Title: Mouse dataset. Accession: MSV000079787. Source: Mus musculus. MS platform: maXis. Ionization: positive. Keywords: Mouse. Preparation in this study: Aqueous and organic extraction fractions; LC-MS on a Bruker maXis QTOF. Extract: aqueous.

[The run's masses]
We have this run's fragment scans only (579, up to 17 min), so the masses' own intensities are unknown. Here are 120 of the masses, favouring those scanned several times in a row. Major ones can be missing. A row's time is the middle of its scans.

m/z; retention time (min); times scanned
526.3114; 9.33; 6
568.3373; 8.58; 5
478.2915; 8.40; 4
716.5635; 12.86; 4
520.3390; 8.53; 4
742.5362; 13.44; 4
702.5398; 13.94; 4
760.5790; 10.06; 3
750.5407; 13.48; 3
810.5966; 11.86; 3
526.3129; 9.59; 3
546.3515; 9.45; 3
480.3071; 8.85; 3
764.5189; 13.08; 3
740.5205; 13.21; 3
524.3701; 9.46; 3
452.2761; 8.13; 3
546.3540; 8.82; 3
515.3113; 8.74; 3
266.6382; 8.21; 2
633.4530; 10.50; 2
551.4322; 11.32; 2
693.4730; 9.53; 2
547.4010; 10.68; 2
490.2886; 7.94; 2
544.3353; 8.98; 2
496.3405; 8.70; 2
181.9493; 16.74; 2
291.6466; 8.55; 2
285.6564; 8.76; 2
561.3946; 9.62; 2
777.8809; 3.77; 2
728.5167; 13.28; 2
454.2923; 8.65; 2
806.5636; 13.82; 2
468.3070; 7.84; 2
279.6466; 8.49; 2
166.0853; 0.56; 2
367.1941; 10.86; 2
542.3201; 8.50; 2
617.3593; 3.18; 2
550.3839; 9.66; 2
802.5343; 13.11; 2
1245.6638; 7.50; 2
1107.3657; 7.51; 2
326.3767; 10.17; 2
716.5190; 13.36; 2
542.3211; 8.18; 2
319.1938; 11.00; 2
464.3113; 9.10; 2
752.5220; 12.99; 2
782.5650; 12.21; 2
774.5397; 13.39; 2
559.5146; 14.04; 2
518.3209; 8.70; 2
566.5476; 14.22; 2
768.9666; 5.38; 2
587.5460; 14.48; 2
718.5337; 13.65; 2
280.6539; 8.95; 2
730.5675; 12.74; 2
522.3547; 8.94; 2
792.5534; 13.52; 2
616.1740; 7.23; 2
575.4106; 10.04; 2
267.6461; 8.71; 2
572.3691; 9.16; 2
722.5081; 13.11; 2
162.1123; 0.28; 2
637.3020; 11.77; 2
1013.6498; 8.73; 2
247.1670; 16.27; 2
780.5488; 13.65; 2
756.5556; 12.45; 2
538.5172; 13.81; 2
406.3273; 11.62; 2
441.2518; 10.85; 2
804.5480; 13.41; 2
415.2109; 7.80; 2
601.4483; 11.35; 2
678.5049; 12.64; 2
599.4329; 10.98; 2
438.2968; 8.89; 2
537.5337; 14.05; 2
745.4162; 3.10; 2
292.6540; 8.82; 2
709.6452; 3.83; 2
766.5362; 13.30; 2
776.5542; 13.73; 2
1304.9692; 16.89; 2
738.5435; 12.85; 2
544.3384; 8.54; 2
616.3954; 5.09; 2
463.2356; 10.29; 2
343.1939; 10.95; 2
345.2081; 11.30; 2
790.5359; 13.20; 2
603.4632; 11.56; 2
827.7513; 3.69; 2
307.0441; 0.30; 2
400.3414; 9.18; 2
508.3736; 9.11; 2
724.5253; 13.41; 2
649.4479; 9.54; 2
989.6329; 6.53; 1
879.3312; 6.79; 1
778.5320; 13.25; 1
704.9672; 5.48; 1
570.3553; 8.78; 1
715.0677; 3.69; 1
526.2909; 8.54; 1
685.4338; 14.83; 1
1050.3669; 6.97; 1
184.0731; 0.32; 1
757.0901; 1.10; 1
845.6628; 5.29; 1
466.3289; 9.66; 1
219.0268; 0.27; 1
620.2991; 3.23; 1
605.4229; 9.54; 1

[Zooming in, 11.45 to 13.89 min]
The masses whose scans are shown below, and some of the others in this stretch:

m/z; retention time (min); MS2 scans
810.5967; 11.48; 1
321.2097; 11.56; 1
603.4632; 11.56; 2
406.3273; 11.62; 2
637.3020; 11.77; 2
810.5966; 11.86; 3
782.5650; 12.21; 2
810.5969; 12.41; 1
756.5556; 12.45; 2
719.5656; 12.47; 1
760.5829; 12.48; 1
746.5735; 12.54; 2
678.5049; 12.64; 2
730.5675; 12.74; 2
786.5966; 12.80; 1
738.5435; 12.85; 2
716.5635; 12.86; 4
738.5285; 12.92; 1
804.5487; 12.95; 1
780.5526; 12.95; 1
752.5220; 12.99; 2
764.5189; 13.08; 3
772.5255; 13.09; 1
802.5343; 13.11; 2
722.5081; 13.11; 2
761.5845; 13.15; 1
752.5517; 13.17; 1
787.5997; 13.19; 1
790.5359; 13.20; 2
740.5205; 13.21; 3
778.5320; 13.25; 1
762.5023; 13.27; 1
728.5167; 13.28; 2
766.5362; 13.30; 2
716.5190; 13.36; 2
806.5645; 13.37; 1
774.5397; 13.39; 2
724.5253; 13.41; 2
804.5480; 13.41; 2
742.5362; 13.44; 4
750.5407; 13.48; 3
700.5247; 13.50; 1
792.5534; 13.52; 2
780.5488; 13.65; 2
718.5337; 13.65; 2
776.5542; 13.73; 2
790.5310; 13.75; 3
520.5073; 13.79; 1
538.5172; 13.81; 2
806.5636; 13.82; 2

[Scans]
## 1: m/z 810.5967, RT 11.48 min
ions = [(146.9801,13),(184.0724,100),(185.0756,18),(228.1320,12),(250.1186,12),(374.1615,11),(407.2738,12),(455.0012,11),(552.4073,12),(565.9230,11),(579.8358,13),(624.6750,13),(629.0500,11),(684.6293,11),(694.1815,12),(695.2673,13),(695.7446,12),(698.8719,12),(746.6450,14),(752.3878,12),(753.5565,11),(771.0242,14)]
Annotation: Probably PC 38:4, C46H84NO8P, as [M+H]+. Much of the strong signal is not assigned to this ion.

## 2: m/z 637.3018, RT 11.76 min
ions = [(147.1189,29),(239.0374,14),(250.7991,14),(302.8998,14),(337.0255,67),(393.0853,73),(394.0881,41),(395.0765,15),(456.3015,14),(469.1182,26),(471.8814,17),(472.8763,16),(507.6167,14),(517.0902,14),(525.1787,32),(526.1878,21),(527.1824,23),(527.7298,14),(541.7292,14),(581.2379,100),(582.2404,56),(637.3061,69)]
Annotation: Precursor loses C4H8 to 581.2379. Tentative formulas, best first: C33H49O10S+ 0.13. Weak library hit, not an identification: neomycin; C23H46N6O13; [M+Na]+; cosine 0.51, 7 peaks.

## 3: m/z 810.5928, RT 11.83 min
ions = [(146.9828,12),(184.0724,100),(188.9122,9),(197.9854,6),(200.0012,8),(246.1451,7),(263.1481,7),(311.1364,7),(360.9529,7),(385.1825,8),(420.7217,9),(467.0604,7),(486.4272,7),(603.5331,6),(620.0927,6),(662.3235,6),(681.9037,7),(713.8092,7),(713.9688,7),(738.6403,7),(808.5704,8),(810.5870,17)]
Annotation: Probably PC 38:4, C46H84NO8P, as [M+H]+. This scan alone may not settle the call. (p = 0.72).
Peaks: 603.5331 = C39H71O4+; 486.4272 = C32H56NO2+; 184.0724 = C5H15NO4P+; 146.9828 = C4H4O4P+

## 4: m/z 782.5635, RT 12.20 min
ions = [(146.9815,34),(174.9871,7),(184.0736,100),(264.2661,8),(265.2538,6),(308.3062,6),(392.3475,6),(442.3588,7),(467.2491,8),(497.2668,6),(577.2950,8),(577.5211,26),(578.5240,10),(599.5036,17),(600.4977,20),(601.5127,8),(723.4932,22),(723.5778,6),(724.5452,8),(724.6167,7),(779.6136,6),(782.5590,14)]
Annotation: Best ion formula, uncertain: C42H82NNaO8P+. (p = 0.88).
Peaks: 782.5590 = precursor; 723.4932 = C39H73NaO8P+ (C3H9N lost); 467.2491 = C23H41NaO6P+; 392.3475 = C23H47NNaO2+; 146.9815 = C2H5NaO4P+

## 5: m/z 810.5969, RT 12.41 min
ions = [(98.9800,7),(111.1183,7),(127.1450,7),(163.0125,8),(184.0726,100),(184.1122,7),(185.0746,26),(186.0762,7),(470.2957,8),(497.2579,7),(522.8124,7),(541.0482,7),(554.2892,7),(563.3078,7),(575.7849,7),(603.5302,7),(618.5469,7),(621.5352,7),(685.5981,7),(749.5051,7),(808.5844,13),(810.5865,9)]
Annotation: Probably PC 38:4, C46H84NO8P, as [M+H]+. (p = 0.74).
Peaks: 621.5352 = C39H74O3P+; 603.5302 = C39H71O4+; 184.1122 = C13H14N+; 184.0726 = C5H15NO4P+

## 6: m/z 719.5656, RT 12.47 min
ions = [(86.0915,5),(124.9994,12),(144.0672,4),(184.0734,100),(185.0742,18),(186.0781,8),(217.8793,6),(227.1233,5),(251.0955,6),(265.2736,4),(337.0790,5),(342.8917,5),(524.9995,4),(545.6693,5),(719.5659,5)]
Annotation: Best ion formula, uncertain: C39H80N2O7P+. (p = 0.58).
Peaks: 719.5659 = precursor; 184.0734 = C5H15NO4P+; 124.9994 = C2H6O4P+

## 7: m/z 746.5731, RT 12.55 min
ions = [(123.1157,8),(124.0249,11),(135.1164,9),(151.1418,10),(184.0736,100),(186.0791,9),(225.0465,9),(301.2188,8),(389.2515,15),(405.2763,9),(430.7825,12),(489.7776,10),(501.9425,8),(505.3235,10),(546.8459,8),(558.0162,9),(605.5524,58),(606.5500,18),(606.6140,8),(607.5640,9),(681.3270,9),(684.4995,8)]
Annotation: Best ion formula, uncertain: C41H81NO8P+. (p = 0.53).
Peaks: 607.5640 = C39H75O4+; 606.6140 = C40H80NO2+; 605.5524 = C39H73O4+; 505.3235 = C26H50O7P+; 135.1164 = C10H15+; 123.1157 = C9H15+

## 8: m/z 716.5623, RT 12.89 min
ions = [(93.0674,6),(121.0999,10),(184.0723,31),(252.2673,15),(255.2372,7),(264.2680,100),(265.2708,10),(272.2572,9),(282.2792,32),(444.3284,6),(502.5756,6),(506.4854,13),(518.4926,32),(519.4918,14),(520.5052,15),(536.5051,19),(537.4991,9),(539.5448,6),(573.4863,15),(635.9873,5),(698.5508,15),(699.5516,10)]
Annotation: Precursor loses H2O to 698.5508. Tentative formulas, best first: C40H78NO9+ 0.50; C47H74NO4+ 0.16. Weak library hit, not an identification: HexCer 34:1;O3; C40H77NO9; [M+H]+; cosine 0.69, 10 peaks. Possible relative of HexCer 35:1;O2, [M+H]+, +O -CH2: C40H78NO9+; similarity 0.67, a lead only.

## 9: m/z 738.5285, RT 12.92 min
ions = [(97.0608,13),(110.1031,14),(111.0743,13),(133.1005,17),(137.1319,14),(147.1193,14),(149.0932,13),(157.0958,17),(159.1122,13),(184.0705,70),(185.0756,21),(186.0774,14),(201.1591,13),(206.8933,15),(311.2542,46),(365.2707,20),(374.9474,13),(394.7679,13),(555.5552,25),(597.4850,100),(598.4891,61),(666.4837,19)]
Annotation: Small ions: 137.1319 C10H17+, 133.1005 C10H13+. No formula scored well. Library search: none.

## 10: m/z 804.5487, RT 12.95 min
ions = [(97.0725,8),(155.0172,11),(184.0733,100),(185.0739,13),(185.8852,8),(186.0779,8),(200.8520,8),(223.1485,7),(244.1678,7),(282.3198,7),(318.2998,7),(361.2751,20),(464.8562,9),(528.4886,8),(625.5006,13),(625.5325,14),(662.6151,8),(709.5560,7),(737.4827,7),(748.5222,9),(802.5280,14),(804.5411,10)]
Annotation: Best ion formula, uncertain: C46H79NO8P+. (p = 0.61).
Peaks: 748.5222 = C43H75NO7P+ (C3H4O lost); 737.4827 = C45H70O6P+; 318.2998 = C18H40NO3+; 244.1678 = C16H22NO+; 223.1485 = C17H19+; 184.0733 = C5H15NO4P+

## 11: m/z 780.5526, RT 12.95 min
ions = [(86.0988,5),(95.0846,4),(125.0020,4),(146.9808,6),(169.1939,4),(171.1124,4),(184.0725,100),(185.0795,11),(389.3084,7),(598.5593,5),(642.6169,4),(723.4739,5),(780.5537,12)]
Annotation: Likely formula C44H78NO8P ([M+H]+, ion C44H79NO8P+). (p = 0.99).
Peaks: 780.5537 = precursor; 185.0795 = C9H13O4+; 184.0725 = C5H15NO4P+; 169.1939 = C12H25+; 95.0846 = C7H11+

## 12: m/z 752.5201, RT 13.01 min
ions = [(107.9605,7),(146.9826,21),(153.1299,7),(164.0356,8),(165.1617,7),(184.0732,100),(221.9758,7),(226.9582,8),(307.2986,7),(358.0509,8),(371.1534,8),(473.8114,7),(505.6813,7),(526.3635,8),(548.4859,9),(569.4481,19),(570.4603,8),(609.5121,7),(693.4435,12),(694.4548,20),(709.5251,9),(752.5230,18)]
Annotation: Likely formula C42H74NO8P ([M+H]+, ion C42H75NO8P+). (p = 0.83). Likely class: Glycerophospholipids.
Peaks: 752.5230 = precursor; 694.4548 = C39H67O8P+•; 693.4435 = C39H66O8P+ (C3H9N lost); 570.4603 = C33H65NO4P+; 526.3635 = C29H53NO5P+; 307.2986 = C21H39O+; 184.0732 = C5H15NO4P+; 146.9826 = C4H4O4P+

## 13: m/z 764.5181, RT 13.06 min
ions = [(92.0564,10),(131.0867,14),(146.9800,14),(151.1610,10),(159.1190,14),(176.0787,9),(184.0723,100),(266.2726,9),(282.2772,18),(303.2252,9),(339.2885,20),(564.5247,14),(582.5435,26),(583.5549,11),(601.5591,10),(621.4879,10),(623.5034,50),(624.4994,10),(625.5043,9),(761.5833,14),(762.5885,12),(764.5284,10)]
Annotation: Best ion formula, uncertain: C43H75NO8P+. (p = 0.74). Likely class: Glycerophospholipids.
Peaks: 764.5284 = precursor; 624.4994 = C40H66NO4+; 623.5034 = C41H67O4+; 339.2885 = C21H39O3+; 282.2772 = C18H36NO+; 184.0723 = C5H15NO4P+

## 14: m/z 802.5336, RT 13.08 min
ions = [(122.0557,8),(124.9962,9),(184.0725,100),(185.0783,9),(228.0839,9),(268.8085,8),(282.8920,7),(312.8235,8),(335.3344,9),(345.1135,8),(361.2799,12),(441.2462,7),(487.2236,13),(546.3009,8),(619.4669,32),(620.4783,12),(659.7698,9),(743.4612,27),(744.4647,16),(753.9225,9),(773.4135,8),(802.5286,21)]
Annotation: Likely formula C46H78NO9P ([M+H-H2O]+, ion C46H77NO8P+). (p = 0.74). Likely class: Glycerophospholipids.
Peaks: 802.5286 = precursor; 744.4647 = C43H69O8P+•; 743.4612 = C43H68O8P+ (C3H9N lost); 487.2236 = C27H36O6P+; 184.0725 = C5H15NO4P+

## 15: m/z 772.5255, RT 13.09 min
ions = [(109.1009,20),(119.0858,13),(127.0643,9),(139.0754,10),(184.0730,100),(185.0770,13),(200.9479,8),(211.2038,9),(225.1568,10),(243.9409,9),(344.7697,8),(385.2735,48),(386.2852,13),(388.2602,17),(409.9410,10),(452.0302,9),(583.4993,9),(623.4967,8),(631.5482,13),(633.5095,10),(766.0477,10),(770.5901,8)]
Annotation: Best ion formula, uncertain: C45H75NO7P+. (p = 0.74).
Peaks: 386.2852 = C28H36N+; 385.2735 = C25H37O3+; 211.2038 = C14H27O+; 184.0730 = C5H15NO4P+; 139.0754 = C8H11O2+; 119.0858 = C9H11+; 109.1009 = C8H13+

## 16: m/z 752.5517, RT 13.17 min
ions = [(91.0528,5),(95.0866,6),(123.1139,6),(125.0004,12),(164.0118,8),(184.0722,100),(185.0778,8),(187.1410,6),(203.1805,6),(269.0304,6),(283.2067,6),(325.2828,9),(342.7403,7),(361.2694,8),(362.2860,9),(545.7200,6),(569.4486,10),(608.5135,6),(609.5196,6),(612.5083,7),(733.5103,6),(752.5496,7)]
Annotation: Best ion formula, uncertain: C43H79NO7P+. This scan alone may not settle the call. (p = 0.59).
Peaks: 752.5496 = precursor; 612.5083 = C36H71NO4P+; 608.5135 = C37H71NO3P+; 569.4486 = C30H66O7P+; 283.2067 = C20H27O+; 184.0722 = C5H15NO4P+; 125.0004 = C2H6O4P+; 91.0528 = C7H7+

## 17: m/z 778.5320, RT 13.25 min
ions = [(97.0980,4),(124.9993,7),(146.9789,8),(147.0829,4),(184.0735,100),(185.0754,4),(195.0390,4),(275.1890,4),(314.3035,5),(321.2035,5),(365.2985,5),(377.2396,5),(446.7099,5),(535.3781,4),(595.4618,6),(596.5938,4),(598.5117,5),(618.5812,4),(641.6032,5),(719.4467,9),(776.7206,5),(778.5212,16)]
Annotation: Likely formula C44H76NO8P ([M+H]+, ion C44H77NO8P+). (p = 0.74). Likely class: Glycerophospholipids.
Peaks: 321.2035 = C19H29O4+; 314.3035 = C19H40NO2+; 184.0735 = C5H15NO4P+; 124.9993 = C2H6O4P+

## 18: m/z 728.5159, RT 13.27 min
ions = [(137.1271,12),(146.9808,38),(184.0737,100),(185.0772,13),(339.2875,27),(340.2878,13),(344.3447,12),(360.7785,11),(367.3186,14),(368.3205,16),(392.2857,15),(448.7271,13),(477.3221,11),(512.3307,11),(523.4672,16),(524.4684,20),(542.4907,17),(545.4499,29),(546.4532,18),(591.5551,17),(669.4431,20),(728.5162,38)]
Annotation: Tentatively the lipid PC 32:3 (C40H74NO8P, [M+H]+). This scan alone may not settle the call. (p = 0.58).
Peaks: 728.5162 = precursor; 669.4431 = C37H66O8P+ (C3H9N lost); 542.4907 = C36H64NO2+; 524.4684 = C32H62NO4+; 523.4672 = C33H63O4+; 512.3307 = C24H51NO8P+; 367.3186 = C23H43O3+; 339.2875 = C21H39O3+

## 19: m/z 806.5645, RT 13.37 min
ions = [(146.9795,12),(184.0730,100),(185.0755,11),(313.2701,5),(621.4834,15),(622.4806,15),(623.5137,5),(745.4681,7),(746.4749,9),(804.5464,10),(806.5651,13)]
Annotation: Likely formula C46H80NO8P ([M+H]+, ion C46H81NO8P+). (p = 0.83). Likely class: Glycerophospholipids.
Peaks: 806.5651 = precursor; 184.0730 = C5H15NO4P+

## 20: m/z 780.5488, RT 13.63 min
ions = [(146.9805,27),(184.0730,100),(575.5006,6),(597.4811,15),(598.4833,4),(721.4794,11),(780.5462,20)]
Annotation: Best ion formula, uncertain: C42H80NNaO8P+. (p = 0.62).
Peaks: 721.4794 = C39H71NaO8P+ (C3H9N lost); 146.9805 = C2H5NaO4P+

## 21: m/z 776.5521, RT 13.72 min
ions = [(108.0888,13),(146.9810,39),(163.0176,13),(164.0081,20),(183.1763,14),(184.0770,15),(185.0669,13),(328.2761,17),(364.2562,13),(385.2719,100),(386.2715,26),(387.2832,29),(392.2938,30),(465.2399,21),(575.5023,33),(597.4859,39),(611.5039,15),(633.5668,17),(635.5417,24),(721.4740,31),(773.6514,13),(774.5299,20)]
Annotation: Composition C45H79NO7P+; not identified further. (p = 0.91). Likely class: Glycerophospholipids. This scan alone may not settle the call.
Peaks: 635.5417 = C43H71O3+; 575.5023 = C37H67O4+; 465.2399 = C25H38O6P+; 185.0669 = C8H11NO4+•

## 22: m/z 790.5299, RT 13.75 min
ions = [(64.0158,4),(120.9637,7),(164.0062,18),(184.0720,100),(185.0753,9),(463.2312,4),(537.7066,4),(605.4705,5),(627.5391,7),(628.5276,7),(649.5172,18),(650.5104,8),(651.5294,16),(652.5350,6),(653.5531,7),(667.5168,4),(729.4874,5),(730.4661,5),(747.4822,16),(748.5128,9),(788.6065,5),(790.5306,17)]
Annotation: Best ion formula, uncertain: C45H77NO8P+. This scan alone may not settle the call. (p = 0.70).
Peaks: 790.5306 = precursor; 747.4822 = C42H70NO8P+•; 729.4874 = C43H70O7P+ (C2H7NO lost); 653.5531 = C43H73O4+; 649.5172 = C43H69O4+; 628.5276 = C40H70NO4+; 184.0720 = C5H15NO4P+

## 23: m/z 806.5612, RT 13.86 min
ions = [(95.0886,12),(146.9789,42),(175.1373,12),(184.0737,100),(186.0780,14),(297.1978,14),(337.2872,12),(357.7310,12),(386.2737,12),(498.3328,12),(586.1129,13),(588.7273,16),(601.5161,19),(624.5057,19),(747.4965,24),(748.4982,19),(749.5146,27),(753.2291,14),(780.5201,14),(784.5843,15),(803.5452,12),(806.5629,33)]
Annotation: Best ion formula, uncertain: C46H81NO8P+. This scan alone may not settle the call. (p = 0.67).
Peaks: 806.5629 = precursor; 749.5146 = C43H74O8P+ (C3H7N lost); 748.4982 = C43H73O8P+•; 747.4965 = C43H72O8P+ (C3H9N lost); 601.5161 = C39H69O4+; 498.3328 = C27H49NO5P+

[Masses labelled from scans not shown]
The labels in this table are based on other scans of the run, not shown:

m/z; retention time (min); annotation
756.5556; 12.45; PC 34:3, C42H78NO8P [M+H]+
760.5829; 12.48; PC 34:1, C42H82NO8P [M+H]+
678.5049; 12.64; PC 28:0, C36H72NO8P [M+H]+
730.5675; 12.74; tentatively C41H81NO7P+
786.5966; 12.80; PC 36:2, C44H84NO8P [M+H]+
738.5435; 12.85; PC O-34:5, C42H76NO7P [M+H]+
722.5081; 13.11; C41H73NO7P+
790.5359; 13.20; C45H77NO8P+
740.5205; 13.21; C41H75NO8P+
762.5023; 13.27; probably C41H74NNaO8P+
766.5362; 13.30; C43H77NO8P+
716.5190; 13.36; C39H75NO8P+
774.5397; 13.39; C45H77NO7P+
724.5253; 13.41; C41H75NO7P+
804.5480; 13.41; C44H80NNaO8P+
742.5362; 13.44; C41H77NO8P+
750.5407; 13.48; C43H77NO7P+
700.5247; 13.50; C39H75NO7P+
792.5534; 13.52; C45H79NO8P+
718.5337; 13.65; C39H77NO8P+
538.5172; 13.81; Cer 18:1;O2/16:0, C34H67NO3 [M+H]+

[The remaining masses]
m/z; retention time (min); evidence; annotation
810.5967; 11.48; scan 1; likely PC 38:4, C46H84NO8P [M+H]+ (the spectrum may be mixed)
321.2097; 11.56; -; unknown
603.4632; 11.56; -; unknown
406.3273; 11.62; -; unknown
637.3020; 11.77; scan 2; unknown
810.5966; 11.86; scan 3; likely PC 38:4, C46H84NO8P [M+H]+
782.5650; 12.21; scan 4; tentatively C42H82NNaO8P+
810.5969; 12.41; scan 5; likely PC 38:4, C46H84NO8P [M+H]+
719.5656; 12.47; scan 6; tentatively C39H80N2O7P+
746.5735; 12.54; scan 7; tentatively C41H81NO8P+
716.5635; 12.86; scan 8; unknown
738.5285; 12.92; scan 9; unknown
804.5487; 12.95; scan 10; tentatively C46H79NO8P+
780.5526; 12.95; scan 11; probably C44H78NO8P [M+H]+
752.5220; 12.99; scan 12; probably C42H74NO8P [M+H]+
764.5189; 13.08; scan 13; tentatively C43H75NO8P+
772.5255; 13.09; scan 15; tentatively C45H75NO7P+
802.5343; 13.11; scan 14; probably C46H78NO9P [M+H-H2O]+
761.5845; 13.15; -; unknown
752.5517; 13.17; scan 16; tentatively C43H79NO7P+
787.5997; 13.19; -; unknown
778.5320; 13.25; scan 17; probably C44H76NO8P [M+H]+
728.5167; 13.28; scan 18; tentatively PC 32:3, C40H74NO8P [M+H]+
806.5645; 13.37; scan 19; probably C46H80NO8P [M+H]+
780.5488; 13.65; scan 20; tentatively C42H80NNaO8P+
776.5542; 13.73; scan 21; probably C45H79NO7P+
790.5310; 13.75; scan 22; tentatively C45H77NO8P+
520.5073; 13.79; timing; probably [M+H-H2O]+ of the molecule that gives 538.5172 (Cer 18:1;O2/16:0)
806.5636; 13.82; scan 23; tentatively C46H81NO8P+

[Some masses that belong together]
- At 13.81 min, 2 masses probably come from one molecule, Cer 18:1;O2/16:0 (C34H67NO3): 538.5172 [M+H]+ and 520.5073 [M+H-H2O]+.